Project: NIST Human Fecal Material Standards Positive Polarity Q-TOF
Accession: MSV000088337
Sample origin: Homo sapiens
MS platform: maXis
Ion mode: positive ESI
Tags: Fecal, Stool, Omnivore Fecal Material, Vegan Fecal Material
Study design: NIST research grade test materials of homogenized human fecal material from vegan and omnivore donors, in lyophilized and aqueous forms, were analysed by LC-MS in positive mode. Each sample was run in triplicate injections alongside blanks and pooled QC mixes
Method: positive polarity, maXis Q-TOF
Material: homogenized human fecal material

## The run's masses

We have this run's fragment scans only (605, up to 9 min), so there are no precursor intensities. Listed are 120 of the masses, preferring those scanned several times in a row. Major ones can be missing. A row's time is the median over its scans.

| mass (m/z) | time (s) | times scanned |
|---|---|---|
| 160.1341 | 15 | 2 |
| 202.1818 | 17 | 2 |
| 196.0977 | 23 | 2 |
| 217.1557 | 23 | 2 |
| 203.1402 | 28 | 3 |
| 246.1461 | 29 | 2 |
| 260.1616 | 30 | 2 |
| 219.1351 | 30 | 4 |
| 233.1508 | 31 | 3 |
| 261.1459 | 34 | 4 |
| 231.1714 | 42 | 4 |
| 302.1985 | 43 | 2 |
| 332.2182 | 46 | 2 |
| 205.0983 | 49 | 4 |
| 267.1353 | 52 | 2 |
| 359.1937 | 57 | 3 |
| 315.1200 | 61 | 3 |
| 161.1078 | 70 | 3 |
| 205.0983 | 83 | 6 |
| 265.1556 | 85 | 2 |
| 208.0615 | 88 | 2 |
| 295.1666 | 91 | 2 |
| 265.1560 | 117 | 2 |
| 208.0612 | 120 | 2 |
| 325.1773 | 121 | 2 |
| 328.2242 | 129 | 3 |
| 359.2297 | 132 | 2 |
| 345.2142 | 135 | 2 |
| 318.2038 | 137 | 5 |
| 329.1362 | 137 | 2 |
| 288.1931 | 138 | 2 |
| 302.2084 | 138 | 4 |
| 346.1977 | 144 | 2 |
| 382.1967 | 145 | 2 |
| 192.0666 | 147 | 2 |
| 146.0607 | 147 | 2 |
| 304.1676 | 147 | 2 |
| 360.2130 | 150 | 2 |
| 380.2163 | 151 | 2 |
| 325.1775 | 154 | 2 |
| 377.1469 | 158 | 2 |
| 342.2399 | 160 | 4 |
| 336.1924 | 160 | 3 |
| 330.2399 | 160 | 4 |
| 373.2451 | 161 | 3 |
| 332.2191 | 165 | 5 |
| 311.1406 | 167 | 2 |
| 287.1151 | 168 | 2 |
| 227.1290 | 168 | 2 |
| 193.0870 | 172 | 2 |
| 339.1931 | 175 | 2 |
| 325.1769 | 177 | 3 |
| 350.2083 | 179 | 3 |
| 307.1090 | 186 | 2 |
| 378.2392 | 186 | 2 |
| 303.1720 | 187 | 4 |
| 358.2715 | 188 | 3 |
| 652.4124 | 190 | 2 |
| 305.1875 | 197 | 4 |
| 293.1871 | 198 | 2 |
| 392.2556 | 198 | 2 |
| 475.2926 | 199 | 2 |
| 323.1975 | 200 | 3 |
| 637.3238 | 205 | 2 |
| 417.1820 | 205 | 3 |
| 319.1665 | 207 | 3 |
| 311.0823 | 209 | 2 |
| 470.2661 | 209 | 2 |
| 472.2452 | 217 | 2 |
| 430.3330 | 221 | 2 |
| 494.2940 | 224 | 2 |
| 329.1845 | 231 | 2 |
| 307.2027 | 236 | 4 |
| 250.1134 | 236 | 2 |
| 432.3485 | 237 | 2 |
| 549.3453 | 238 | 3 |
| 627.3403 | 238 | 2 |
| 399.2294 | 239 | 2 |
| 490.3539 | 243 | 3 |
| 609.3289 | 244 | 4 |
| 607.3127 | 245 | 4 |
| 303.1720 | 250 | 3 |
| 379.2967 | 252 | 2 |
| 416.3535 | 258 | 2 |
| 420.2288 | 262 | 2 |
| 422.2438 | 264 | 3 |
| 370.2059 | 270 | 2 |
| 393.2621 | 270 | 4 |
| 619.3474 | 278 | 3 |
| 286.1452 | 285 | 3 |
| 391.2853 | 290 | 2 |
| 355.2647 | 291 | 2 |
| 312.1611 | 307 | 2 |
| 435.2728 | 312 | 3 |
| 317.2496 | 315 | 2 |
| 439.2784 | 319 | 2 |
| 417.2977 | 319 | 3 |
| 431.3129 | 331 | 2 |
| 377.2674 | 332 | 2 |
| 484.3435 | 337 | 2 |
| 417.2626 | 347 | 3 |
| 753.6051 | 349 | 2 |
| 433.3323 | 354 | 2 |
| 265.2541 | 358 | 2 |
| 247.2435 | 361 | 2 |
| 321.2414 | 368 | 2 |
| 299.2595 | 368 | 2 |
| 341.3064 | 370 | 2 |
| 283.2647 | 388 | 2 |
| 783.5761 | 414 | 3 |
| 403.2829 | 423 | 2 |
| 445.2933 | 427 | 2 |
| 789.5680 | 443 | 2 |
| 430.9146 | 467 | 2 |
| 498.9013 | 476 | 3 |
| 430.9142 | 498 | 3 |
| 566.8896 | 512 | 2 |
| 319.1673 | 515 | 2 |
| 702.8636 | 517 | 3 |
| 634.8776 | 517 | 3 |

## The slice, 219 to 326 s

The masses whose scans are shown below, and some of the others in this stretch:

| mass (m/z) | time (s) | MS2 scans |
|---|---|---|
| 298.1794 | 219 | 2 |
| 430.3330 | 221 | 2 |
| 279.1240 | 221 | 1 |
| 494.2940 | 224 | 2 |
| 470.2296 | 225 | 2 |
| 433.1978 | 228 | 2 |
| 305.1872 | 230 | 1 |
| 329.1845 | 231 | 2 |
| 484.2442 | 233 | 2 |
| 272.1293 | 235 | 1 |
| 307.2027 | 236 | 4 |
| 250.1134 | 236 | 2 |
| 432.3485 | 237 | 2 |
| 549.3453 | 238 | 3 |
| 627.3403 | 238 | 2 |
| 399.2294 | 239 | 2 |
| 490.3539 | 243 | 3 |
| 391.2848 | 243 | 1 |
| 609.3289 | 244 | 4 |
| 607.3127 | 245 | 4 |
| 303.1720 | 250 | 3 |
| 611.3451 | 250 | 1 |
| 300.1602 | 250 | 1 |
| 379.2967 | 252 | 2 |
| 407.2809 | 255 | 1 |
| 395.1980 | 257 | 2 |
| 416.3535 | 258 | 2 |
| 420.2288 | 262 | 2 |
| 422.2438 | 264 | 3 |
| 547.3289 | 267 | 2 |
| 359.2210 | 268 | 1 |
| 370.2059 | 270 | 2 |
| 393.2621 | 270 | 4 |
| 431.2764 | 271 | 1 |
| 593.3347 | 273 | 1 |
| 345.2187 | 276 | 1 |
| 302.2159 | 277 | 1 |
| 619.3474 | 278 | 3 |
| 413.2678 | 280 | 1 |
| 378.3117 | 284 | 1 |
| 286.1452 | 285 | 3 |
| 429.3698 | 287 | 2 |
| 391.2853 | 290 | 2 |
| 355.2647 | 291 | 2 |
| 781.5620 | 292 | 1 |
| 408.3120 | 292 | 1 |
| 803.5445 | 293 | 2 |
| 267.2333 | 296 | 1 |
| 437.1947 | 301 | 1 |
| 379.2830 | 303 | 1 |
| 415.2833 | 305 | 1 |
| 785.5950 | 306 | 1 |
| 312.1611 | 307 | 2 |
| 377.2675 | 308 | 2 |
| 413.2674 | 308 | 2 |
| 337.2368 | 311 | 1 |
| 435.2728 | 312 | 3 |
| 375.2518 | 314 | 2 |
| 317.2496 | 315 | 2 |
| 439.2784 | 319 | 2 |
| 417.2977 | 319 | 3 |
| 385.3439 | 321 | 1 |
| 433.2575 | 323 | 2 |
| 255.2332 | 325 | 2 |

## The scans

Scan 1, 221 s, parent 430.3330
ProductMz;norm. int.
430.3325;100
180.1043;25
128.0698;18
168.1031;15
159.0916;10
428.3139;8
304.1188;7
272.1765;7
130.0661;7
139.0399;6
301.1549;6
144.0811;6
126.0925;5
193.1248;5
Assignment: The ion is C27H44NO3+. This scan alone may not settle the call.

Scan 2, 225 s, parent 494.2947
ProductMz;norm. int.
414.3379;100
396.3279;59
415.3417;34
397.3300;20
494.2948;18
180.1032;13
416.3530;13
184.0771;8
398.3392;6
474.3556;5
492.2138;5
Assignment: Likely formula C27H43NO5S ([M+H]+, ion C27H44NO5S+).
Assigned peaks:
  494.2948 C27H44NO5S+ precursor
  414.3379 C27H44NO2+
  396.3279 C27H42NO+
  184.0771 C12H10NO+
  180.1032 C10H14NO2+

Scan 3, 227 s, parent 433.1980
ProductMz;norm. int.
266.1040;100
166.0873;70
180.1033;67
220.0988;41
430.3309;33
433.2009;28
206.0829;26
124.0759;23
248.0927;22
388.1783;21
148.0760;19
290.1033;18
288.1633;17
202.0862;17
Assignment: Small ions: 166.0873 C9H12NO2+.

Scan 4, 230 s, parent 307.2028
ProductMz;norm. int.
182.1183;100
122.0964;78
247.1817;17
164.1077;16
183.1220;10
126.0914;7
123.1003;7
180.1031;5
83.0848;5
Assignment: Best ion formula, uncertain: C17H27N2O3+.
Assigned peaks:
  247.1817 C15H23N2O+
  182.1183 C10H16NO2+
  180.1031 C10H14NO2+
  164.1077 C10H14NO+
  126.0914 C7H12NO+
  122.0964 C8H12N+
  83.0848 C6H11+

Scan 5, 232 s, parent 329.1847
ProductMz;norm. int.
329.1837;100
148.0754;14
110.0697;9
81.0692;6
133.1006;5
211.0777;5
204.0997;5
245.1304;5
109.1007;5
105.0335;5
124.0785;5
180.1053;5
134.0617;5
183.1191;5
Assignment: Best ion formula, uncertain: C17H26N2NaO3+.
Assigned peaks:
  329.1837 C17H26N2NaO3+ precursor
  204.0997 C10H15NNaO2+
  148.0754 C9H10NO+
  133.1006 C10H13+
  109.1007 C8H13+
  105.0335 C7H5O+
  81.0692 C6H9+
Possible structures for C17H26N2O3 [M+Na]+ (probability):
  8-[[4-(dimethylamino)benzoyl]amino]octanoic acid, CN(C)c1ccc(C(=O)NCCCCCCCC(=O)O)cc1 (0.10)
  C=CCN1C(=O)N(CC=C)C(=O)C(CC)(C(C)CCC)C1=O (0.03)
  other (0.87)

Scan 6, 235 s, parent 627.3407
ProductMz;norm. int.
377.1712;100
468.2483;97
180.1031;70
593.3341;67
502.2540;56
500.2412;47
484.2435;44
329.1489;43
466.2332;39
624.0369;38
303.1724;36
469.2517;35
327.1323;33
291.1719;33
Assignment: Best ion formula, uncertain: C33H47N4O8+. Class: Tetrapyrroles and derivatives.
Assigned peaks:
  502.2540 C26H36N3O7+
  484.2435 C26H34N3O6+
  468.2483 C26H34N3O5+
  466.2332 C26H32N3O5+
  377.1712 C19H25N2O6+
  329.1489 C18H21N2O4+
  303.1724 C17H23N2O3+
  291.1719 C16H23N2O3+
  180.1031 C10H14NO2+

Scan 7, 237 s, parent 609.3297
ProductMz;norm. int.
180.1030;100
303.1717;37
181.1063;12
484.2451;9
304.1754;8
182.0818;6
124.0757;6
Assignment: Likely formula C33H44N4O7 ([M+H]+, ion C33H45N4O7+). Class: Tetrapyrroles and derivatives.
Assigned peaks:
  484.2451 C26H34N3O6+
  303.1717 C17H23N2O3+
  182.0818 C9H12NO3+
  180.1030 C10H14NO2+
  124.0757 C7H10NO+

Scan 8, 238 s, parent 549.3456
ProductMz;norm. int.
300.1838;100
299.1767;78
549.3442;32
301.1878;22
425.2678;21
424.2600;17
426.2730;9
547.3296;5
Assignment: Likely formula C32H44N4O4 ([M+H]+, ion C32H45N4O4+). Class: Tetrapyrroles and derivatives. This scan alone may not settle the call.
Assigned peaks:
  549.3442 C32H45N4O4+ precursor
  425.2678 C27H37O4+
  424.2600 C25H34N3O3+
  300.1838 C18H24N2O2+•
  299.1767 C18H23N2O2+

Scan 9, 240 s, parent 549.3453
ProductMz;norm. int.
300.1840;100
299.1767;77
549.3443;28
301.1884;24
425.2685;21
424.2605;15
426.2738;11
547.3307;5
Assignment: Likely formula C32H44N4O4 ([M+H]+, ion C32H45N4O4+). Class: Tetrapyrroles and derivatives. This scan alone may not settle the call.
Assigned peaks:
  549.3443 C32H45N4O4+ precursor
  426.2738 C25H36N3O3+
  425.2685 C27H37O4+
  424.2605 C25H34N3O3+
  300.1840 C18H24N2O2+•
  299.1767 C18H23N2O2+

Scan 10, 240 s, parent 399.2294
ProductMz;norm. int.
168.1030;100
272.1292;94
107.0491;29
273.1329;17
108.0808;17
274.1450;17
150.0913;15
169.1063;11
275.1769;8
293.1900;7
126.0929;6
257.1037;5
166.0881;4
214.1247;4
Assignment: Likely formula C23H30N2O4 ([M+H]+, ion C23H31N2O4+). This scan alone may not settle the call.
Assigned peaks:
  293.1900 C21H25O+
  275.1769 C16H23N2O2+
  274.1450 C16H20NO3+
  272.1292 C16H18NO3+
  168.1030 C9H14NO2+
  150.0913 C9H12NO+
  108.0808 C7H10N+
  107.0491 C7H7O+

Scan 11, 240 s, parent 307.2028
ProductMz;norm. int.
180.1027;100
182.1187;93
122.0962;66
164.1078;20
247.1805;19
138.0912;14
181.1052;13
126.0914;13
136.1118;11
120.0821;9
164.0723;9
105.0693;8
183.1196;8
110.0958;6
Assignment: Neutral losses: C2H4O2 to 247.1805. Formula candidates: C17H27N2O3+ 0.64. If right, neutral C17H26N2O3, [M+H]+. If C17H27N2O3+: assigned product ions: 247.1805 C15H23N2O+, 182.1187 C10H16NO2+, 180.1027 C10H14NO2+, 164.1078 C10H14NO+, 138.0912 C8H12NO+, 136.1118 C9H14N+, 126.0914 C7H12NO+, 122.0962 C8H12N+, 110.0958 C7H12N+, 105.0693 C8H9+.

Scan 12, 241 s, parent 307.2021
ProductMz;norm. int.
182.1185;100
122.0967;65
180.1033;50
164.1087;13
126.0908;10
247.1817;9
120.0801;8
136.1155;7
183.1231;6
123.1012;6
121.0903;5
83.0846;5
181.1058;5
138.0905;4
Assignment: Best ion formula, uncertain: C17H27N2O3+.
Assigned peaks:
  247.1817 C15H23N2O+
  182.1185 C10H16NO2+
  180.1033 C10H14NO2+
  126.0908 C7H12NO+
  122.0967 C8H12N+
  120.0801 C8H10N+

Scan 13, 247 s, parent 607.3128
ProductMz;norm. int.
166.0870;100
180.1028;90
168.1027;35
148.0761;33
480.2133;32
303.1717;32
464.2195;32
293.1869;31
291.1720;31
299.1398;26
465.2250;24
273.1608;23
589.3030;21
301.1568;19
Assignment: Likely formula C33H42N4O7 ([M+H]+, ion C33H43N4O7+). Class: Tetrapyrroles and derivatives. This scan alone may not settle the call.
Assigned peaks:
  589.3030 C33H41N4O6+
  480.2133 C26H30N3O6+
  465.2250 C28H33O6+
  464.2195 C26H30N3O5+
  303.1717 C17H23N2O3+
  301.1568 C17H21N2O3+
  299.1398 C17H19N2O3+
  293.1869 C16H25N2O3+
  291.1720 C16H23N2O3+
  273.1608 C16H21N2O2+
  180.1028 C10H14NO2+
  168.1027 C9H14NO2+
  166.0870 C9H12NO2+
  148.0761 C9H10NO+

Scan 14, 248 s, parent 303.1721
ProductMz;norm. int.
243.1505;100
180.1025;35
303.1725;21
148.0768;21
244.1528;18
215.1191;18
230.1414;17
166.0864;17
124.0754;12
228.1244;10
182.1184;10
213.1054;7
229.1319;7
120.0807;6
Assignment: Tentatively CCC1=C(C)C(=O)NC1=Cc1[nH]c(C)c(CCC(=O)O)c1C or a related isomer (C17H22N2O3, [M+H]+). Class: Tetrapyrroles and derivatives.
Assigned peaks:
  303.1725 C17H23N2O3+ precursor
  243.1505 C15H19N2O+
  230.1414 C14H18N2O+•
  215.1191 C13H15N2O+
  182.1184 C10H16NO2+
  180.1025 C10H14NO2+
  166.0864 C9H12NO2+
  148.0768 C9H10NO+
  124.0754 C7H10NO+
  120.0807 C8H10N+
Possible structures for C17H22N2O3 [M+H]+ (probability):
  CCC1=C(C)C(=O)NC1=Cc1[nH]c(C)c(CCC(=O)O)c1C (0.29)
  CCC1=C(CC)C(=Cc2[nH]cc(CCC(=O)O)c2C)NC1=O (0.05)
  CCC1=C(C)C(=O)NC1=Cc1cc(C)c(CCCC(=O)O)[nH]1 (0.04)
  other (0.62)

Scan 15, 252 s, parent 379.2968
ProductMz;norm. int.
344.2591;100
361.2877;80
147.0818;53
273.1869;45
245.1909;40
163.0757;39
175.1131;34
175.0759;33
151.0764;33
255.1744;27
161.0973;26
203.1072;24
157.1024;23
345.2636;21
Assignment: Best ion formula, uncertain: C22H39N2O3+.
Assigned peaks:
  361.2877 C22H37N2O2+
  344.2591 C22H34NO2+
  245.1909 C17H25O+
  203.1072 C13H15O2+
  175.1131 C12H15O+
  175.0759 C11H11O2+
  163.0757 C10H11O2+
  161.0973 C11H13O+
  151.0764 C9H11O2+

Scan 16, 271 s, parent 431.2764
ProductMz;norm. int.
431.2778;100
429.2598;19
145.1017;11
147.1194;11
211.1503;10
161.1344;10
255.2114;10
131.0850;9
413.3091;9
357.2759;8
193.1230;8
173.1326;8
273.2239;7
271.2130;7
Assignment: Neutral losses: C2H2O3 to 357.2759. Small ions: 173.1326 C13H17+, 145.1017 C11H13+, 131.0850 C10H11+.

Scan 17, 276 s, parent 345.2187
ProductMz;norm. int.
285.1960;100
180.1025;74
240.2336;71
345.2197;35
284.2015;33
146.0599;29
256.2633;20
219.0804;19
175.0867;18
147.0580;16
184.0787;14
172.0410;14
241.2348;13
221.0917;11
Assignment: Neutral losses: C2H4O2 to 285.1960.

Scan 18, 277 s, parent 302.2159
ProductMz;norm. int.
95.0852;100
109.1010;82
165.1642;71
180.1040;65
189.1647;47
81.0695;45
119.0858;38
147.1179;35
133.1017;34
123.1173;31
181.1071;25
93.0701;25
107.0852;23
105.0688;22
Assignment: Best ion formula, uncertain: C16H32NO2S+. This scan alone may not settle the call.
Assigned peaks:
  189.1647 C14H21+
  165.1642 C12H21+
  147.1179 C11H15+
  133.1017 C10H13+
  123.1173 C9H15+
  119.0858 C9H11+
  109.1010 C8H13+
  107.0852 C8H11+
  95.0852 C7H11+
  93.0701 C7H9+
  81.0695 C6H9+

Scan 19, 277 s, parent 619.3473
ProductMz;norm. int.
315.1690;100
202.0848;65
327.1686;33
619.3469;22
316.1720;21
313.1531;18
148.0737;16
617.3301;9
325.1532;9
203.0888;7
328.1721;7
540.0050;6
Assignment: Likely Stercobilinogen, CCC1C(=O)NC(Cc2[nH]c(Cc3[nH]c(CC4NC(=O)C(C)C4CC)c(C)c3CCC(=O)O)c(CCC(=O)O)c2C)C1C (C33H48N4O6, [M+Na]+).
Assigned peaks:
  619.3469 C33H48N4NaO6+ precursor
  202.0848 C10H13NNaO2+
  148.0737 C7H11NNaO+
Possible structures for C33H48N4O6 [M+Na]+ (probability):
  Stercobilinogen, CCC1C(=O)NC(Cc2[nH]c(Cc3[nH]c(CC4NC(=O)C(C)C4CC)c(C)c3CCC(=O)O)c(CCC(=O)O)c2C)C1C (0.70)
  other (0.30)

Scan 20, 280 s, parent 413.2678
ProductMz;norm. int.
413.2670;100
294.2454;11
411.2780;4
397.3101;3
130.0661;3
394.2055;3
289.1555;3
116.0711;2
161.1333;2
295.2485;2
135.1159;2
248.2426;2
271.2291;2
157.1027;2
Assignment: Best ion formula, uncertain: C24H38NaO4+.

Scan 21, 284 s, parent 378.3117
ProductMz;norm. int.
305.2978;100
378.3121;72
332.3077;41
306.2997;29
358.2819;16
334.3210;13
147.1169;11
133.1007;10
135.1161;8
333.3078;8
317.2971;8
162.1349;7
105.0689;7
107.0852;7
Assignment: Likely formula C22H39N3O2 ([M+H]+, ion C22H40N3O2+).

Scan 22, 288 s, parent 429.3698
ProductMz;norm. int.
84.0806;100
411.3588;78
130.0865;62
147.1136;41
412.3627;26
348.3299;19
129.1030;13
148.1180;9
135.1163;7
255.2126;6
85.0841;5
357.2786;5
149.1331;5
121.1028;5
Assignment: Tentatively 6-amino-2-(12-hydroxyoctadecanoylamino)hexanoic acid, CCCCCCC(O)CCCCCCCCCCC(=O)NC(CCCCN)C(=O)O or a related isomer (C24H48N2O4, [M+H]+). Class: Carboxylic acids and derivatives.
Assigned peaks:
  411.3588 C24H47N2O3+
  149.1331 C11H17+
  147.1136 C6H15N2O2+
  135.1163 C10H15+
  130.0865 C6H12NO2+
  129.1030 C6H13N2O+
  84.0806 C5H10N+
Possible structures for C24H48N2O4 [M+H]+ (probability):
  6-amino-2-(12-hydroxyoctadecanoylamino)hexanoic acid, CCCCCCC(O)CCCCCCCCCCC(=O)NC(CCCCN)C(=O)O (0.26)
  CCCCCCC(O)CCCCCCCCCCC(=O)NCCCCC(N)C(=O)O (in silico) (0.03)
  other (0.71)

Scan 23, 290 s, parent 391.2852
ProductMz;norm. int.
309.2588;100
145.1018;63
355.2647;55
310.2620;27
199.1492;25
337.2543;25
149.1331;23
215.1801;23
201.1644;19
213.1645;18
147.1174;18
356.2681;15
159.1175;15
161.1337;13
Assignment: [M+H]+ of 12-Ketolithocholic acid (C24H38O4); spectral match. CC(CCC(=O)O)C1CCC2C3CCC4CC(O)CCC4(C)C3CC(=O)C12C. (Steroids and steroid derivatives).
Assigned peaks:
  355.2647 C24H35O2+
  337.2543 C24H33O+
  309.2588 C23H33+
  215.1801 C16H23+
  213.1645 C16H21+
  201.1644 C15H21+
  199.1492 C15H19+
  161.1337 C12H17+
  159.1175 C12H15+
  149.1331 C11H17+
  147.1174 C11H15+
  145.1018 C11H13+

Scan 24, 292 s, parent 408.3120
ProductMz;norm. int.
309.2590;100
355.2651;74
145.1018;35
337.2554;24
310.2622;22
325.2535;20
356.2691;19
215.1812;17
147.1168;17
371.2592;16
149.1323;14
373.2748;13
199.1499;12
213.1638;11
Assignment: Elutes with scan 23, and together they fit one molecule, C24H38O4, as [M+H]+ there and [M+NH4]+ here. [M+NH4]+ of C24H38O4; best candidate, uncertain: 12-Ketolithocholic acid, CC(CCC(=O)O)C1CCC2C3CCC4CC(O)CCC4(C)C3CC(=O)C12C. Class: Steroids and steroid derivatives.
Assigned peaks:
  373.2748 C24H37O3+
  355.2651 C24H35O2+
  325.2535 C23H33O+
  309.2590 C23H33+
  213.1638 C16H21+
  149.1323 C11H17+
  147.1168 C11H15+
  145.1018 C11H13+
Possible structures for C24H38O4 [M+NH4]+ (probability):
  12-Ketolithocholic acid, CC(CCC(=O)O)C1CCC2C3CCC4CC(O)CCC4(C)C3CC(=O)C12C (0.56)
  7beta-Hydroxy-12-oxo-5beta-cholan-24-oic Acid, CC(CCC(=O)O)C1CCC2C3C(O)CC4CCCCC4(C)C3CC(=O)C12C (0.07)
  3a,7k-chenodeoxy-cholic-acid, CC(CCC(=O)O)C1CCC2C3C(=O)CC4CC(O)CCC4(C)C3CCC12C (0.06)
  other (0.31)

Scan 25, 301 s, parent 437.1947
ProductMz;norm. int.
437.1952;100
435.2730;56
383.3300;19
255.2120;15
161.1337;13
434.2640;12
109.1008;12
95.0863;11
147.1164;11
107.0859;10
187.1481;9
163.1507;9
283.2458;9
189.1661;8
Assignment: Small ions: 161.1337 C12H17+, 147.1164 C11H15+, 109.1008 C8H13+, 107.0859 C8H11+, 95.0863 C7H11+.

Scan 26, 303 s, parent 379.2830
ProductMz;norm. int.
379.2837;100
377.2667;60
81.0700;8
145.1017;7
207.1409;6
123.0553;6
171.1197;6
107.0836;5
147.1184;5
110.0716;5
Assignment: Likely formula C21H40O4 ([M+Na]+, ion C21H40NaO4+).

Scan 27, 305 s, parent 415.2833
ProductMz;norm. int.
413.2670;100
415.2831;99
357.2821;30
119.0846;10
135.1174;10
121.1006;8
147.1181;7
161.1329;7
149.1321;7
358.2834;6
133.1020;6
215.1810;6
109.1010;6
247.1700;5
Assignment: The ion is C24H40NaO4+.

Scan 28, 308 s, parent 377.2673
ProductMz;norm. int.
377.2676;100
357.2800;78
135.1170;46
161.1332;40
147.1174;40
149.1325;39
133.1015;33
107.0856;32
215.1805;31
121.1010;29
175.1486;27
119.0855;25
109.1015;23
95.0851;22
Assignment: Best ion formula, uncertain: C23H37O4+.
Assigned peaks:
  377.2676 C23H37O4+ precursor
  215.1805 C16H23+
  175.1486 C13H19+
  161.1332 C12H17+
  149.1325 C11H17+
  147.1174 C11H15+
  135.1170 C10H15+
  133.1015 C10H13+
  121.1010 C9H13+
  119.0855 C9H11+
  109.1015 C8H13+
  107.0856 C8H11+
  95.0851 C7H11+

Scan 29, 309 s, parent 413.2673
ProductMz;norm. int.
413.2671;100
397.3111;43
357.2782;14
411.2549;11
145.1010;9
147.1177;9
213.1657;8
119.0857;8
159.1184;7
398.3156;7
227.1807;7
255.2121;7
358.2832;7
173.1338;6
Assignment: Likely formula C24H38O4 ([M+Na]+, ion C24H38NaO4+). Class: Steroids and steroid derivatives.
Assigned peaks:
  413.2671 C24H38NaO4+ precursor
  255.2121 C19H27+
  227.1807 C17H23+
  173.1338 C13H17+
  147.1177 C11H15+
  145.1010 C11H13+
  119.0857 C9H11+
Possible structures for C24H38O4 [M+Na]+ (probability):
  Apocholic acid, CC(CCC(=O)O)C1CCC2=C3CCC4CC(O)CCC4(C)C3CC(O)C21C (0.29)
  7alpha,12alpha-Dihydroxy-5beta-chol-2-en-24-oic Acid, CC(CCC(=O)O)C1CCC2C3C(O)CC4CC=CCC4(C)C3CC(O)C12C (0.05)
  other (0.66)

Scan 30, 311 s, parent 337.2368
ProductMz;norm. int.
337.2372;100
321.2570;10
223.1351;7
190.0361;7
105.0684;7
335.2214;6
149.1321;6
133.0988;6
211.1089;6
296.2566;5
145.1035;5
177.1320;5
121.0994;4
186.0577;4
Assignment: Best ion formula, uncertain: C20H33O4+. This scan alone may not settle the call.

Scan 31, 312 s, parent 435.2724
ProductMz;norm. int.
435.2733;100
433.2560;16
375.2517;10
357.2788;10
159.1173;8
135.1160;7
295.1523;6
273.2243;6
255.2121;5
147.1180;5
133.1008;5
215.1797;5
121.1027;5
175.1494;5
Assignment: Best ion formula, uncertain: C23H40NaO6+. This scan alone may not settle the call.

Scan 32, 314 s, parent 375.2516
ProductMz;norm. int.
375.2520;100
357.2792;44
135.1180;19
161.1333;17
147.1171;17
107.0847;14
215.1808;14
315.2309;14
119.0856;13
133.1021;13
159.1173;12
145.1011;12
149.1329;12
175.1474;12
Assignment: Best ion formula, uncertain: C23H35O4+.
Assigned peaks:
  375.2520 C23H35O4+ precursor
  315.2309 C21H31O2+
  215.1808 C16H23+
  175.1474 C13H19+
  161.1333 C12H17+
  159.1173 C12H15+
  149.1329 C11H17+
  147.1171 C11H15+
  145.1011 C11H13+
  135.1180 C10H15+
  133.1021 C10H13+
  119.0856 C9H11+
  107.0847 C8H11+

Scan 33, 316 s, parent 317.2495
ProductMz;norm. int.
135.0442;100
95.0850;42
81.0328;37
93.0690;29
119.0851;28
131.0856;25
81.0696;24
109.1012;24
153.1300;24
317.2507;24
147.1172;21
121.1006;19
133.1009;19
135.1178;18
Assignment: The ion is C21H33O2+. This scan alone may not settle the call.
Assigned peaks:
  317.2507 C21H33O2+ precursor
  147.1172 C11H15+
  135.1178 C10H15+
  135.0442 C8H7O2+
  133.1009 C10H13+
  131.0856 C10H11+
  121.1006 C9H13+
  119.0851 C9H11+
  109.1012 C8H13+
  95.0850 C7H11+
  81.0696 C6H9+
  81.0328 C5H5O+

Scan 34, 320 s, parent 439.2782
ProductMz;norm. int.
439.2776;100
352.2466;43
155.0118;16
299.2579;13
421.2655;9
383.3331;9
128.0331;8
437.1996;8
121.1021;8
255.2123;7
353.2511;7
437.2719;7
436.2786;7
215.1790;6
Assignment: Likely formula C21H40N2O6 ([M+Na]+, ion C21H40N2NaO6+).
Assigned peaks:
  439.2776 C21H40N2NaO6+ precursor
  421.2655 C21H38N2NaO5+
  299.2579 C18H35O3+
  255.2123 C19H27+
  215.1790 C16H23+
  121.1021 C9H13+

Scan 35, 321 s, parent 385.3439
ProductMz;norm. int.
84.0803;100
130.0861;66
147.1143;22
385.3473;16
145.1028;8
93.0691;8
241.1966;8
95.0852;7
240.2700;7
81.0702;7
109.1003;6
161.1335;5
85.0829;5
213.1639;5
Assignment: Likely formula C22H44N2O3 ([M+H]+, ion C22H45N2O3+). Class: Carboxylic acids and derivatives.
Assigned peaks:
  385.3473 C22H45N2O3+ precursor
  240.2700 C16H34N+
  161.1335 C12H17+
  130.0861 C6H12NO2+
  95.0852 C7H11+
  93.0691 C7H9+
  84.0803 C5H10N+
  81.0702 C6H9+
Possible structures for C22H44N2O3 [M+H]+ (probability):
  2-amino-6-(hexadecanoylamino)hexanoic acid, CCCCCCCCCCCCCCCC(=O)NCCCCC(N)C(=O)O (0.18)
  Lys-C16:0, CCCCCCCCCCCCCCCC(=O)NC(CCCCN)C(=O)O (0.12)
  other (0.70)

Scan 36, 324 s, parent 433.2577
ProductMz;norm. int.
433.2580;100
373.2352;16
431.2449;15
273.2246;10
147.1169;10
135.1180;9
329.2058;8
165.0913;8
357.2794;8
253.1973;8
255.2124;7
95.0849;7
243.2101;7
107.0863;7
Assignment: Likely formula C23H38O6 ([M+Na]+, ion C23H38NaO6+).
Assigned peaks:
  433.2580 C23H38NaO6+ precursor
  373.2352 C21H34NaO4+
  255.2124 C19H27+
  165.0913 C10H13O2+
  147.1169 C11H15+
  135.1180 C10H15+
  107.0863 C8H11+
  95.0849 C7H11+

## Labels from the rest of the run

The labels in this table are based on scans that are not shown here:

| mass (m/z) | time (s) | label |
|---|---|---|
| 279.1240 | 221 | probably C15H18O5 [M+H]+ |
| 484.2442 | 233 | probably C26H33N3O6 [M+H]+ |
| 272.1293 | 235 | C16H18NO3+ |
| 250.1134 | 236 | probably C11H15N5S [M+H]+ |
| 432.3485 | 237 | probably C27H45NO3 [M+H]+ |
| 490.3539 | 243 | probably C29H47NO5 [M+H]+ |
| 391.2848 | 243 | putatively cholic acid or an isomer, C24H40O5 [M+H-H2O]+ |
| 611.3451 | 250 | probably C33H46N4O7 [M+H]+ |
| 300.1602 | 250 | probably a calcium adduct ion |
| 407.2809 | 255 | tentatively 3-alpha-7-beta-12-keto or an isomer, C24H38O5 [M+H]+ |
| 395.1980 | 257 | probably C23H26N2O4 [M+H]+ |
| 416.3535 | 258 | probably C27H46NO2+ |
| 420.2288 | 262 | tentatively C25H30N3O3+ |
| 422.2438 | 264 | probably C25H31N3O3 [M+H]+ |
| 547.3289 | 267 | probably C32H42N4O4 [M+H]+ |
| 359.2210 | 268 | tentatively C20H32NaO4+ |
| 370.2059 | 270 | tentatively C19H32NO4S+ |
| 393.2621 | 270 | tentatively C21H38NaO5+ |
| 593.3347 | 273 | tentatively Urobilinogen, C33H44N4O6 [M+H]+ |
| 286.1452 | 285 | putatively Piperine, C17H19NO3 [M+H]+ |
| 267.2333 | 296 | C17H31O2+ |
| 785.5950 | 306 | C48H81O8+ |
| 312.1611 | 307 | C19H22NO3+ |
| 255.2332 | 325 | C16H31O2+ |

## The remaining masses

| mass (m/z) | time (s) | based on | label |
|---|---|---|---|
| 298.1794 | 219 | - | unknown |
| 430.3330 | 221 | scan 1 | probably C27H44NO3+ |
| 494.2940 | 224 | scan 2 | probably C27H43NO5S [M+H]+ |
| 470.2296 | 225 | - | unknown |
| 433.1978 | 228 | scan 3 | unknown |
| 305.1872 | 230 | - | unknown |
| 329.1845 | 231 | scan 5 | tentatively C17H26N2NaO3+ |
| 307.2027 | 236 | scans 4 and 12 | tentatively C17H27N2O3+ |
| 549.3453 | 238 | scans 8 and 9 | probably C32H44N4O4 [M+H]+ |
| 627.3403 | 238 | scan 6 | tentatively C33H47N4O8+ |
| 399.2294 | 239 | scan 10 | probably C23H30N2O4 [M+H]+ |
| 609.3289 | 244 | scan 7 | probably C33H44N4O7 [M+H]+ |
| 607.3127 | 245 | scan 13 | probably C33H42N4O7 [M+H]+ |
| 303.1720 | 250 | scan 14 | tentatively CCC1=C(C)C(=O)NC1=Cc1[nH]c(C)c(CCC(=O)O)c1C or an isomer, C17H22N2O3 [M+H]+ |
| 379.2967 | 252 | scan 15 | tentatively C22H39N2O3+ |
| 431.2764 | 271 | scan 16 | unknown |
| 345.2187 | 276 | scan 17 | unknown |
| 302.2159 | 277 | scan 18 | tentatively C16H32NO2S+ |
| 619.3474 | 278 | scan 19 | likely Stercobilinogen, C33H48N4O6 [M+Na]+ |
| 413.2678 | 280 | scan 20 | tentatively C24H38NaO4+ |
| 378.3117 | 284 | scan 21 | probably C22H39N3O2 [M+H]+ |
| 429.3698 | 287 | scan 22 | tentatively 6-amino-2-(12-hydroxyoctadecanoylamino)hexanoic acid or an isomer, C24H48N2O4 [M+H]+ |
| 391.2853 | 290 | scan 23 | putatively 12-Ketolithocholic acid, C24H38O4 [M+H]+ |
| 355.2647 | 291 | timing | probably [M+H-2H2O]+ of the molecule that gives 391.2853 (putatively 12-Ketolithocholic acid) |
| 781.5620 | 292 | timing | probably [2M+H]+ of the molecule that gives 391.2853 (putatively 12-Ketolithocholic acid) |
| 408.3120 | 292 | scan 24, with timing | probably [M+NH4]+ of the molecule that gives 391.2853 (putatively 12-Ketolithocholic acid) |
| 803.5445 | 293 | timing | probably [2M+Na]+ of the molecule that gives 391.2853 (putatively 12-Ketolithocholic acid) |
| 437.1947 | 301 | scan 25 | unknown |
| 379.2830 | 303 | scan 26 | probably C21H40O4 [M+Na]+ |
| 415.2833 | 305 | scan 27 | probably C24H40NaO4+ |
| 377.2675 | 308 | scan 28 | tentatively C23H37O4+ |
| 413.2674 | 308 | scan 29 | probably C24H38O4 [M+Na]+ |
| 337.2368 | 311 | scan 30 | tentatively C20H33O4+ |
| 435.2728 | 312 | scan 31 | tentatively C23H40NaO6+ |
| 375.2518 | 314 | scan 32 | tentatively C23H35O4+ |
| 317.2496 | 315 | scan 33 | probably C21H33O2+ |
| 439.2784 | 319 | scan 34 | probably C21H40N2O6 [M+Na]+ |
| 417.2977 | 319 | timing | probably [M+H]+ of the molecule that gives 439.2784 (C21H40N2O6) |
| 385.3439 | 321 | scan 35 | probably C22H44N2O3 [M+H]+ |
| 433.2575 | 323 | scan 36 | probably C23H38O6 [M+Na]+ |

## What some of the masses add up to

- At 290 s, 5 masses probably come from one molecule, putatively 12-Ketolithocholic acid (C24H38O4): 391.2853 [M+H]+, 408.3120 [M+NH4]+, 355.2647 [M+H-2H2O]+, 781.5620 [2M+H]+ and 803.5445 [2M+Na]+.
- At 319 s, 2 masses probably come from one molecule, C21H40N2O6: 439.2784 [M+Na]+ and 417.2977 [M+H]+.